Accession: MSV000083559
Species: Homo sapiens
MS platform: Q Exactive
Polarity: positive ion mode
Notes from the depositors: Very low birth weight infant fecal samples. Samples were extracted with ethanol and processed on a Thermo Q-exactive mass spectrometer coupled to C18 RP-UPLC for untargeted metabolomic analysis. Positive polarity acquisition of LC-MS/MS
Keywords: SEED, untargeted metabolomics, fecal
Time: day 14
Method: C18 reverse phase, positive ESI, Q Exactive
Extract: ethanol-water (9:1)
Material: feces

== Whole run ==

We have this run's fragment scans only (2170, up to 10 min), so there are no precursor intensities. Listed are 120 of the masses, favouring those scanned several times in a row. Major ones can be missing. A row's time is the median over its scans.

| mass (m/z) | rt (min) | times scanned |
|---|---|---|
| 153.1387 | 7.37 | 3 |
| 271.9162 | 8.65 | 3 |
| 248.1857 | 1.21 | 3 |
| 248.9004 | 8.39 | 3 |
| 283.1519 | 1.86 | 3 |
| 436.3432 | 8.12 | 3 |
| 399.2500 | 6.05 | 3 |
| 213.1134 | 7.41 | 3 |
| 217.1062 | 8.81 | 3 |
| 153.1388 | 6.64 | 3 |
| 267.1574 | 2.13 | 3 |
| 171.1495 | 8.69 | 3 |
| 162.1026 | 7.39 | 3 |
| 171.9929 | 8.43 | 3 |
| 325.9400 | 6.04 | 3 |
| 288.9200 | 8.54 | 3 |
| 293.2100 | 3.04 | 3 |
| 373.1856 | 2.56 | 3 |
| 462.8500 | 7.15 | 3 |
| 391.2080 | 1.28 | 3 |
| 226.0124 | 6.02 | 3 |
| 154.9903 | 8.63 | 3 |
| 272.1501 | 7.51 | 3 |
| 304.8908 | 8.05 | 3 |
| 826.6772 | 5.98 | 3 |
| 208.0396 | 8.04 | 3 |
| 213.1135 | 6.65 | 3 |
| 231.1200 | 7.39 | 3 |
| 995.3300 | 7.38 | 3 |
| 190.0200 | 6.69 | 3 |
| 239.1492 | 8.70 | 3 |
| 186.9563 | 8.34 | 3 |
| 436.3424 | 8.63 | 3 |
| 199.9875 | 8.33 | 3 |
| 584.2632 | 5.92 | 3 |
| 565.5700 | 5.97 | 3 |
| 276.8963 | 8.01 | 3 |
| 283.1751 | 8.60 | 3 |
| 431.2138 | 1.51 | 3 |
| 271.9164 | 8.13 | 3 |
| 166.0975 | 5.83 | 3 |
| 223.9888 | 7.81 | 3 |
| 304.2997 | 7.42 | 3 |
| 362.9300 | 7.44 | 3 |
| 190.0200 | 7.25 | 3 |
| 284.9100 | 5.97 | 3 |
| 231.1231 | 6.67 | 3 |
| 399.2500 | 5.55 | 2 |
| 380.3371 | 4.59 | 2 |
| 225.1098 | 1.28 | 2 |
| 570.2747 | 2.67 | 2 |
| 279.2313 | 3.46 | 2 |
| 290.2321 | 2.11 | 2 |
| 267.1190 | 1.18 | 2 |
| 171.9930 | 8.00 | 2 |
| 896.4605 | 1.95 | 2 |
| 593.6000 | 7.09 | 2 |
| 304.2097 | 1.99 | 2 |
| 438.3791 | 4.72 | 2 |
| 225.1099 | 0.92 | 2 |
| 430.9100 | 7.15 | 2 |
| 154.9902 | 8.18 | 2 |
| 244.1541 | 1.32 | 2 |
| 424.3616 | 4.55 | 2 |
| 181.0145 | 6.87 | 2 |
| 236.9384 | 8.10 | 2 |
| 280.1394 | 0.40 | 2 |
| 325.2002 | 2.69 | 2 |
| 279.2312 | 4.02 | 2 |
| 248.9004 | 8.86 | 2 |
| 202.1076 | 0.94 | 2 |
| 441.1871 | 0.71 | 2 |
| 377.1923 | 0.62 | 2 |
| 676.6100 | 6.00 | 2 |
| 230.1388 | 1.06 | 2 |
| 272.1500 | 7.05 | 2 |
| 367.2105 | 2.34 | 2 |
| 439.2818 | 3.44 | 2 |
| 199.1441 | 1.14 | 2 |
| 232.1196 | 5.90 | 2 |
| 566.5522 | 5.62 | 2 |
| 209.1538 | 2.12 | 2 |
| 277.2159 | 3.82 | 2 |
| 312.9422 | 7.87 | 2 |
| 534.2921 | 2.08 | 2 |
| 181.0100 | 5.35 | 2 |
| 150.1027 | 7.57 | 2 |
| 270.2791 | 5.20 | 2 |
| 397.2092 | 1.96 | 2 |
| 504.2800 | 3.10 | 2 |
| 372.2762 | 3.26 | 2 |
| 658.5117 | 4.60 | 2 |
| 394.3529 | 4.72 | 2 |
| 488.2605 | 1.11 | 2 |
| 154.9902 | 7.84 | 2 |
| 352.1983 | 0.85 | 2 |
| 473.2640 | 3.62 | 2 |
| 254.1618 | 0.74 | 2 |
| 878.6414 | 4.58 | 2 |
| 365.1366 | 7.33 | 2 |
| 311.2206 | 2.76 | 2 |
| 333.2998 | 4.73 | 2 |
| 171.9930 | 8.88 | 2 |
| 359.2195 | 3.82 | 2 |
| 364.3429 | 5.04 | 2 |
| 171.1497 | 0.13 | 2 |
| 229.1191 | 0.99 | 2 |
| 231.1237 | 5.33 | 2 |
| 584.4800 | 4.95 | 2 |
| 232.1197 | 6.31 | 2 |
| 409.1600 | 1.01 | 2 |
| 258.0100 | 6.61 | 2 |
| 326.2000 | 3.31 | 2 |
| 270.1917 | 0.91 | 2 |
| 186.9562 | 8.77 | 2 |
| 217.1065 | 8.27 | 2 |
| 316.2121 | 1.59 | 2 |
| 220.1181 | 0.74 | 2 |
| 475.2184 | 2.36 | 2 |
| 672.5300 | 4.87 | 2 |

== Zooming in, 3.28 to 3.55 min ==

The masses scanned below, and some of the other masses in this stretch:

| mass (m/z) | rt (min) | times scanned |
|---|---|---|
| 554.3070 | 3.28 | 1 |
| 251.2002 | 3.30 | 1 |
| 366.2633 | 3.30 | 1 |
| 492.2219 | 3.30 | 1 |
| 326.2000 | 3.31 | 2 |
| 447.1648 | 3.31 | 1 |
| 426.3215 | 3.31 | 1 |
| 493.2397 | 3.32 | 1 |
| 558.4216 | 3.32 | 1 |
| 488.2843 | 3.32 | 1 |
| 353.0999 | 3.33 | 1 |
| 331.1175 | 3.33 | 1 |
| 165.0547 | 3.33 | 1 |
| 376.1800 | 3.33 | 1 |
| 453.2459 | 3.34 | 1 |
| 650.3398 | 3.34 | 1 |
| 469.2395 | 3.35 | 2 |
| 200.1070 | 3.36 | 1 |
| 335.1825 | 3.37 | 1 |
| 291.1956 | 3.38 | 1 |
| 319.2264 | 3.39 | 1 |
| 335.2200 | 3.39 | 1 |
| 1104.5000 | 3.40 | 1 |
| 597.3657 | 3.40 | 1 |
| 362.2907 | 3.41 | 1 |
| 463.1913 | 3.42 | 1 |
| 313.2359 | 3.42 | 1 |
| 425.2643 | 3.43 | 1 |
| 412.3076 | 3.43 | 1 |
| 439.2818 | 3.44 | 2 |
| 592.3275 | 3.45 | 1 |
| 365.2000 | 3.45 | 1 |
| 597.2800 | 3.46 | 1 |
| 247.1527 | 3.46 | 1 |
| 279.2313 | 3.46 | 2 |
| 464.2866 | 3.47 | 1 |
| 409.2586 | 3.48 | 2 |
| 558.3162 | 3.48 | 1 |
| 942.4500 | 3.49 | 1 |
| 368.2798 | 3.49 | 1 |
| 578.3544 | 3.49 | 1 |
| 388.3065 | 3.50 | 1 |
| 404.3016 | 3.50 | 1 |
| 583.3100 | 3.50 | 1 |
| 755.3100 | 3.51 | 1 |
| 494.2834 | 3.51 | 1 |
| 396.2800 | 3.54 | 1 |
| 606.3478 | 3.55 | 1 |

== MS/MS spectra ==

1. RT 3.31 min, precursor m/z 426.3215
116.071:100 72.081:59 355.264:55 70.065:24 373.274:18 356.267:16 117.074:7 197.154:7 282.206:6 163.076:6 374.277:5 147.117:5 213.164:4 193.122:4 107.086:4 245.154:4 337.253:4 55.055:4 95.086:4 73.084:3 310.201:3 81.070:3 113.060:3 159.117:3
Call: Composition C24H44NO5+; not identified further. Class: Steroids and steroid derivatives.
Assigned peaks:
373.274 C24H37O3+ (loss of 2 H2O + NH3)
355.264 C24H35O2+
282.206 C16H28NO3+
213.164 C16H21+
197.154 C12H21O2+
163.076 C10H11O2+
147.117 C11H15+

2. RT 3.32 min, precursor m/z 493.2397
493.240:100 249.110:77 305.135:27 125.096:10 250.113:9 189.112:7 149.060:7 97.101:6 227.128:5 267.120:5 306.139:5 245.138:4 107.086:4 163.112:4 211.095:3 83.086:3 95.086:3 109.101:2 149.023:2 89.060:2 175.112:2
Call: Ion C24H38NaO9+, likely [M+Na]+ of C24H38O9; structure open.
Assigned peaks:
493.240 C24H38NaO9+ precursor
305.135 C15H22NaO5+
267.120 C12H20NaO5+
249.110 C12H18NaO4+
245.138 C12H21O5+
227.128 C12H19O4+
189.112 C9H17O4+
163.112 C11H15O+
149.060 C9H9O2+
125.096 C8H13O+
107.086 C8H11+
97.101 C7H13+

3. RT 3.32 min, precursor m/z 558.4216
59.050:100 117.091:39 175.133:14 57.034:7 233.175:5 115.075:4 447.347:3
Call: [M+NH4]+ of C27H56O10, probably PPG (9), CC(O)COC(C)COC(C)COC(C)COC(C)COC(C)COC(C)COC(C)COC(C)CO. Class: Organooxygen compounds.
Candidates for C27H56O10 [M+NH4]+, with the chance of each:
PPG (9), CC(O)COC(C)COC(C)COC(C)COC(C)COC(C)COC(C)COC(C)COC(C)CO: 0.89
other: 0.11
Assigned peaks:
233.175 C12H25O4+
175.133 C9H19O3+
117.091 C6H13O2+
59.050 C3H7O+
57.034 C3H5O+

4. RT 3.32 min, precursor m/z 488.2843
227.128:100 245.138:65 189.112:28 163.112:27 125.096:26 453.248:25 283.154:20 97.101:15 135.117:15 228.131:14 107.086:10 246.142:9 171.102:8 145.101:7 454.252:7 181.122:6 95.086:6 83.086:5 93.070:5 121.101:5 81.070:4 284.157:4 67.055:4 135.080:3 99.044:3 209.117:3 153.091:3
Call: Appears at about the same time as scan 2, and the two masses fit one molecule, C24H38O9, as [M+Na]+ there and [M+NH4]+ here. So this ion is probably C24H42NO9+.
Assigned peaks:
453.248 C24H37O8+ (loss of H2O + NH3)
283.154 C15H23O5+
245.138 C12H21O5+
227.128 C12H19O4+
189.112 C9H17O4+
181.122 C11H17O2+
171.102 C9H15O3+
163.112 C11H15O+
145.101 C11H13+
135.117 C10H15+
125.096 C8H13O+
121.101 C9H13+
107.086 C8H11+
97.101 C7H13+
95.086 C7H11+
93.070 C7H9+
83.086 C6H11+
81.070 C6H9+

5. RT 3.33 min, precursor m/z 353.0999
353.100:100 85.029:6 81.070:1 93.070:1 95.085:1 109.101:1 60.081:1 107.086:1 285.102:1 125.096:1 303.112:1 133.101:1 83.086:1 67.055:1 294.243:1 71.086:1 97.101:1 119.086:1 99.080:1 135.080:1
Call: Tentative composition C18H18NaO6+.
Assigned peaks:
353.100 C18H18NaO6+ precursor
135.080 C9H11O+
133.101 C10H13+
125.096 C8H13O+
119.086 C9H11+
109.101 C8H13+
107.086 C8H11+
99.080 C6H11O+
97.101 C7H13+
95.085 C7H11+
93.070 C7H9+
85.029 C4H5O2+
83.086 C6H11+
81.070 C6H9+
71.086 C5H11+
67.055 C5H7+

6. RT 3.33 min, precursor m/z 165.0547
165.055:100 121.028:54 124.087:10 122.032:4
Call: Tentative composition C9H9O3+.
Assigned peaks:
165.055 C9H9O3+ precursor
121.028 C7H5O2+ (loss of C2H4O)

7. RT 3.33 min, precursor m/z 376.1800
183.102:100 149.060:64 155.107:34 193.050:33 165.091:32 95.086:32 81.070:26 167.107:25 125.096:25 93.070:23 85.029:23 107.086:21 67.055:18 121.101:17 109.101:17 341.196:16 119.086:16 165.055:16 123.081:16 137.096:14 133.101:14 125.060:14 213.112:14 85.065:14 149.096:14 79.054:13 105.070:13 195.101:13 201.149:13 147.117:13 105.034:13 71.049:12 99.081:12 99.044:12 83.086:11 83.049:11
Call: By mass alone: 147.117 C11H15+, 133.101 C10H13+, 121.101 C9H13+, 119.086 C9H11+, 109.101 C8H13+, 107.086 C8H11+, 105.070 C8H9+, 99.044 C5H7O2+, 95.086 C7H11+, 93.070 C7H9+, 85.065 C5H9O+, 85.029 C4H5O2+, 83.086 C6H11+, 81.070 C6H9+, 79.054 C6H7+, 71.049 C4H7O+, 67.055 C5H7+. Ranked ion formulas (unconfirmed): C17H30NO6S+ 0.20. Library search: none.

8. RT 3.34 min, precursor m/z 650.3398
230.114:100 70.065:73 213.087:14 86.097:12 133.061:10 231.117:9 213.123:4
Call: By mass alone: 86.097 C5H12N+, 70.065 C4H8N+. Formula: undetermined. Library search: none.

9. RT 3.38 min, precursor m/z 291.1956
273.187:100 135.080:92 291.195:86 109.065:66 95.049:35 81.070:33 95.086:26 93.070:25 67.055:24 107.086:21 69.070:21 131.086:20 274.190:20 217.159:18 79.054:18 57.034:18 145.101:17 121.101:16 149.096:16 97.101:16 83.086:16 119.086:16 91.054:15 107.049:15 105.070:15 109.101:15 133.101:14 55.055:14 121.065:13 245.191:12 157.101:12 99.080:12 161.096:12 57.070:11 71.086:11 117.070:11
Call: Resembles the [M+H-2H2O]+ spectrum of FA 18:2;O3 (m/z 293.2111); the precursor differs by -H2. That gives C18H27O3+. The scaffold is a hypothesis.
Assigned peaks:
291.195 C18H27O3+ precursor
273.187 C18H25O2+ (loss of H2O)
245.191 C17H25O+ (loss of CH2O2)
161.096 C11H13O+
157.101 C12H13+
149.096 C10H13O+
145.101 C11H13+
135.080 C9H11O+
133.101 C10H13+
131.086 C10H11+
121.101 C9H13+
121.065 C8H9O+
119.086 C9H11+
117.070 C9H9+
109.101 C8H13+
109.065 C7H9O+
107.086 C8H11+
107.049 C7H7O+
105.070 C8H9+
97.101 C7H13+
95.086 C7H11+
95.049 C6H7O+
93.070 C7H9+
91.054 C7H7+
83.086 C6H11+
81.070 C6H9+
79.054 C6H7+
69.070 C5H9+
67.055 C5H7+
55.055 C4H7+

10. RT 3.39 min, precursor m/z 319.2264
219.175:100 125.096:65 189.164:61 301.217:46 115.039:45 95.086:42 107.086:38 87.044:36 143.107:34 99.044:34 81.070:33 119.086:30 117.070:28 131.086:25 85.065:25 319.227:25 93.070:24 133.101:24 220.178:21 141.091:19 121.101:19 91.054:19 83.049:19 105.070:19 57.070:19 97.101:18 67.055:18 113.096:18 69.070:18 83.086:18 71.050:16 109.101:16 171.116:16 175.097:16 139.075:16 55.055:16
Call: Composition C20H31O3+; not identified further.
Assigned peaks:
319.227 C20H31O3+ precursor
301.217 C20H29O2+ (loss of H2O)
219.175 C15H23O+
189.164 C14H21+
171.116 C13H15+
143.107 C8H15O2+
141.091 C8H13O2+
139.075 C8H11O2+
133.101 C10H13+
131.086 C10H11+
125.096 C8H13O+
121.101 C9H13+
119.086 C9H11+
117.070 C9H9+
115.039 C5H7O3+
113.096 C7H13O+
109.101 C8H13+
107.086 C8H11+
105.070 C8H9+
99.044 C5H7O2+
97.101 C7H13+
95.086 C7H11+
93.070 C7H9+
91.054 C7H7+
87.044 C4H7O2+
85.065 C5H9O+
83.086 C6H11+
83.049 C5H7O+
81.070 C6H9+
71.050 C4H7O+
69.070 C5H9+
67.055 C5H7+
57.070 C4H9+
55.055 C4H7+

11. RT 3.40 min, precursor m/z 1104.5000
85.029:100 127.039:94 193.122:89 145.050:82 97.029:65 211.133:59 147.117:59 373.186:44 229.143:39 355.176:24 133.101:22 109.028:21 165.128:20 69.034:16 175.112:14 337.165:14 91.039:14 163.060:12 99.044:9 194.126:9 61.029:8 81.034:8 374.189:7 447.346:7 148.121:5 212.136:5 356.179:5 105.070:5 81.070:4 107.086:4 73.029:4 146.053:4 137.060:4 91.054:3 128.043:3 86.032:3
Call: By mass alone: 147.117 C11H15+, 133.101 C10H13+, 105.070 C8H9+, 91.039 C3H7O3+, 85.029 C4H5O2+, 81.034 C5H5O+, 69.034 C4H5O+, 61.029 C2H5O2+. Formula: undetermined. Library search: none.

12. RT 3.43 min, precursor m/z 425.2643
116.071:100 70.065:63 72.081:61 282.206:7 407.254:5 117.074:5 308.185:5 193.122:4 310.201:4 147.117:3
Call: Ion C22H37N2O6+, likely [M+H]+ of C22H36N2O6; structure open. Class: Carboxylic acids and derivatives.
Candidates for C22H36N2O6 [M+H]+, with the chance of each:
CC(C)C(NC(=O)CC1CCC(=O)C1CCCCCO)C(=O)N1CCCC1C(=O)O (in silico): 0.10
other: 0.90
Assigned peaks:
407.254 C22H35N2O5+ (loss of H2O)
308.185 C17H26NO4+
282.206 C16H28NO3+
193.122 C12H17O2+
116.071 C5H10NO2+
72.081 C4H10N+
70.065 C4H8N+

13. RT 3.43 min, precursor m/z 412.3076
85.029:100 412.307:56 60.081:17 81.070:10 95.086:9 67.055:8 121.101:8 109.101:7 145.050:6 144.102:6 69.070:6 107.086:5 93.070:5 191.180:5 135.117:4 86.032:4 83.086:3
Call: Fragments are those of a acylcarnitine. Mass fits CAR 16:2;O, C23H41NO5, as [M+H]+.
Assigned peaks:
412.307 C23H42NO5+ precursor
191.180 C14H23+
145.050 C6H9O4+
144.102 C7H14NO2+
135.117 C10H15+
121.101 C9H13+
109.101 C8H13+
107.086 C8H11+
95.086 C7H11+
93.070 C7H9+
85.029 C4H5O2+
81.070 C6H9+
69.070 C5H9+
67.055 C5H7+
60.081 C3H10N+

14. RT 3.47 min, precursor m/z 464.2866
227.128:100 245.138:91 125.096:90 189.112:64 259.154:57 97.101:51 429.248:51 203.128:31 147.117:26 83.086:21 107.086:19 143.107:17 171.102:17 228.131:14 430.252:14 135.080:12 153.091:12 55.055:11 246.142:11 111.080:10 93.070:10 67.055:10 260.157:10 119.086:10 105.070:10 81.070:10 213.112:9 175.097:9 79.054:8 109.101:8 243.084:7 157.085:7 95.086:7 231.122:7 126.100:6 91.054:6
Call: Ion C22H42NO9+, likely [M+NH4]+ of C22H38O9; structure open.
Candidates for C22H38O9 [M+NH4]+, with the chance of each:
COC(=O)CCCCCCCC(=O)OCC(O)COC(=O)CCCCCCCC(=O)O (in silico): 0.05
COC(=O)CCCCCCCC(=O)OC(CO)COC(=O)CCCCCCCC(=O)O (in silico): 0.04
COC(=O)CCCCCCCC(=O)OCC(CO)OC(=O)CCCCCCCC(=O)O (in silico): 0.04
other: 0.87
Assigned peaks:
429.248 C22H37O8+ (loss of H2O + NH3)
259.154 C13H23O5+
245.138 C12H21O5+
231.122 C11H19O5+
227.128 C12H19O4+
213.112 C11H17O4+
203.128 C10H19O4+
189.112 C9H17O4+
175.097 C8H15O4+
171.102 C9H15O3+
157.085 C8H13O3+
153.091 C9H13O2+
147.117 C11H15+
143.107 C8H15O2+
135.080 C9H11O+
125.096 C8H13O+
119.086 C9H11+
111.080 C7H11O+
109.101 C8H13+
107.086 C8H11+
105.070 C8H9+
97.101 C7H13+
95.086 C7H11+
93.070 C7H9+
91.054 C7H7+
83.086 C6H11+
81.070 C6H9+
79.054 C6H7+
67.055 C5H7+
55.055 C4H7+

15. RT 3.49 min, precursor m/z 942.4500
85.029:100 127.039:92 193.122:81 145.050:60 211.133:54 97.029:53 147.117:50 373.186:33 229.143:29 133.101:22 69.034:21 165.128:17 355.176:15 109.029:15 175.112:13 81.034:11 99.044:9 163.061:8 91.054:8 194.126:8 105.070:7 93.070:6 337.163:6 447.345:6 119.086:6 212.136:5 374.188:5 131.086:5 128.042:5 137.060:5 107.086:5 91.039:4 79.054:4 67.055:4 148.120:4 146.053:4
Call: By mass alone: 165.128 C11H17O+, 147.117 C11H15+, 133.101 C10H13+, 131.086 C10H11+, 119.086 C9H11+, 105.070 C8H9+, 93.070 C7H9+, 91.054 C7H7+, 85.029 C4H5O2+, 81.034 C5H5O+, 69.034 C4H5O+. Formula: undetermined. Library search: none.

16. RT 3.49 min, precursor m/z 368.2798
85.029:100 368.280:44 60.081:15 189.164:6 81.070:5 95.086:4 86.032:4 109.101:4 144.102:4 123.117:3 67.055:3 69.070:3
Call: Level 3: CAR 14:2 | C21H37NO4 | [M+H]+.
Assigned peaks:
368.280 C21H38NO4+ precursor
189.164 C14H21+
95.086 C7H11+
85.029 C4H5O2+
81.070 C6H9+
60.081 C3H10N+

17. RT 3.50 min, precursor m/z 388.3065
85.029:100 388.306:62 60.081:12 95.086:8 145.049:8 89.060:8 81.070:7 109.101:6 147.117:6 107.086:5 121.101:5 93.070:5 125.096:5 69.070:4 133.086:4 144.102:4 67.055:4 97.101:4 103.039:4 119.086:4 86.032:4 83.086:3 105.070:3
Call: Lipid: CAR 14:0;O (C21H41NO5, [M+H]+).
Assigned peaks:
388.306 C21H42NO5+ precursor
147.117 C11H15+
145.049 C6H9O4+
144.102 C7H14NO2+
125.096 C8H13O+
121.101 C9H13+
109.101 C8H13+
107.086 C8H11+
103.039 C4H7O3+
97.101 C7H13+
95.086 C7H11+
93.070 C7H9+
85.029 C4H5O2+
81.070 C6H9+
69.070 C5H9+
67.055 C5H7+
60.081 C3H10N+

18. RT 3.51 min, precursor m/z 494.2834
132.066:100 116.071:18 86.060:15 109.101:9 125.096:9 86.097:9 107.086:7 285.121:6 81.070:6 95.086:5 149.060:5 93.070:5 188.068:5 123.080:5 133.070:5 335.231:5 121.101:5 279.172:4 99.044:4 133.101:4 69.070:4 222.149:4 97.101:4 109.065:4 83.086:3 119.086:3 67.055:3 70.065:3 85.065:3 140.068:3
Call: By mass alone: 132.066 C5H10NO3+, 116.071 C5H10NO2+, 109.101 C8H13+, 107.086 C8H11+, 95.086 C7H11+, 86.097 C5H12N+, 86.060 C4H8NO+, 81.070 C6H9+. Formula: undetermined. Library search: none.

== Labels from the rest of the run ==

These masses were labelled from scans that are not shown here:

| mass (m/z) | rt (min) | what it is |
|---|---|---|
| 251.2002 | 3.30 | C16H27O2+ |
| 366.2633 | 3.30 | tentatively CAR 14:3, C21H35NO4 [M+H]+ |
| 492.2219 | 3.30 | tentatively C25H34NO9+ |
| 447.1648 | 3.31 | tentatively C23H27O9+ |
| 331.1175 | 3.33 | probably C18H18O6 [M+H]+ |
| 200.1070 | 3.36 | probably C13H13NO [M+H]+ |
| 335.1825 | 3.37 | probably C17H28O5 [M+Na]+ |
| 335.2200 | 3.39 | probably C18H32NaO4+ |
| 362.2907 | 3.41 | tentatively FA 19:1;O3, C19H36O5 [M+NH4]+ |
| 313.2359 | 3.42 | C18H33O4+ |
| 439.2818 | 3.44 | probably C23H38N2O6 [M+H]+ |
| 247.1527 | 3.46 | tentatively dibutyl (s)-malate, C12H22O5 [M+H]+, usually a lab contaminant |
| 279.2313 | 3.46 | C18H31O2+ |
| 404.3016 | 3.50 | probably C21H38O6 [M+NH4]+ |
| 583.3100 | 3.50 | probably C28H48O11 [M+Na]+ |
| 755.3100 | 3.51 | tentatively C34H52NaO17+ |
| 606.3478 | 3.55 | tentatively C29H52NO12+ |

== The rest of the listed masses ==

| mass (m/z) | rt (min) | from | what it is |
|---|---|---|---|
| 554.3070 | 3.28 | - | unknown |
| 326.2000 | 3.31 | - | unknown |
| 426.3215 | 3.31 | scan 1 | C24H44NO5+ |
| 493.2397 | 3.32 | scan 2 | probably C24H38O9 [M+Na]+ |
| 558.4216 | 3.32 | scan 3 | likely PPG (9), C27H56O10 [M+NH4]+, usually a lab contaminant |
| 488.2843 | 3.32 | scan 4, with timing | probably [M+NH4]+ of the molecule that gives 493.2397 (C24H38O9) |
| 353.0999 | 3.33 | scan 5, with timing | probably [M+Na]+ of the molecule that gives 331.1175 (C18H18O6) |
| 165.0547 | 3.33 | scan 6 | tentatively C9H9O3+ |
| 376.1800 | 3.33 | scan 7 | unknown |
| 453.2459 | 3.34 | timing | probably [M+H-H2O]+ of the molecule that gives 493.2397 (C24H38O9) |
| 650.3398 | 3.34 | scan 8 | unknown |
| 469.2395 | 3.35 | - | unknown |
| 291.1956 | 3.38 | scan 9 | C18H27O3+ |
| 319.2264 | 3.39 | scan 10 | C20H31O3+ |
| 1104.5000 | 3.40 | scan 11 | unknown |
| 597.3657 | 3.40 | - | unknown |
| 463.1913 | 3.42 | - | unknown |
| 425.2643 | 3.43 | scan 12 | probably C22H36N2O6 [M+H]+ |
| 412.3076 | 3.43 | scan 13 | CAR 16:2;O, C23H41NO5 [M+H]+ |
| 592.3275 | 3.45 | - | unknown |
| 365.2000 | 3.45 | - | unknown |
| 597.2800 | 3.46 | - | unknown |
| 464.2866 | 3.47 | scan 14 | probably C22H38O9 [M+NH4]+ |
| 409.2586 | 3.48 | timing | probably [M+Na]+ of the molecule that gives 404.3016 (C21H38O6) |
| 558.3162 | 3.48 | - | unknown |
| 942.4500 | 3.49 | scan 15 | unknown |
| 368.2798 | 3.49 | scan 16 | CAR 14:2, C21H37NO4 [M+H]+ |
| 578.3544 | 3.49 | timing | probably [M+NH4]+ of the molecule that gives 583.3100 (C28H48O11) |
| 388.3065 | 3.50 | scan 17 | CAR 14:0;O, C21H41NO5 [M+H]+ |
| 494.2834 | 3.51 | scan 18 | unknown |
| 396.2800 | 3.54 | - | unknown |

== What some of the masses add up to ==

- At 3.32 min, 3 masses probably come from one molecule, C24H38O9: 493.2397 [M+Na]+, 488.2843 [M+NH4]+ and 453.2459 [M+H-H2O]+.
- At 3.33 min, 2 masses probably come from one molecule, C18H18O6: 331.1175 [M+H]+ and 353.0999 [M+Na]+.
- At 3.50 min, 2 masses probably come from one molecule, C21H38O6: 404.3016 [M+NH4]+ and 409.2586 [M+Na]+.
- At 3.50 min, 2 masses probably come from one molecule, C28H48O11: 583.3100 [M+Na]+ and 578.3544 [M+NH4]+.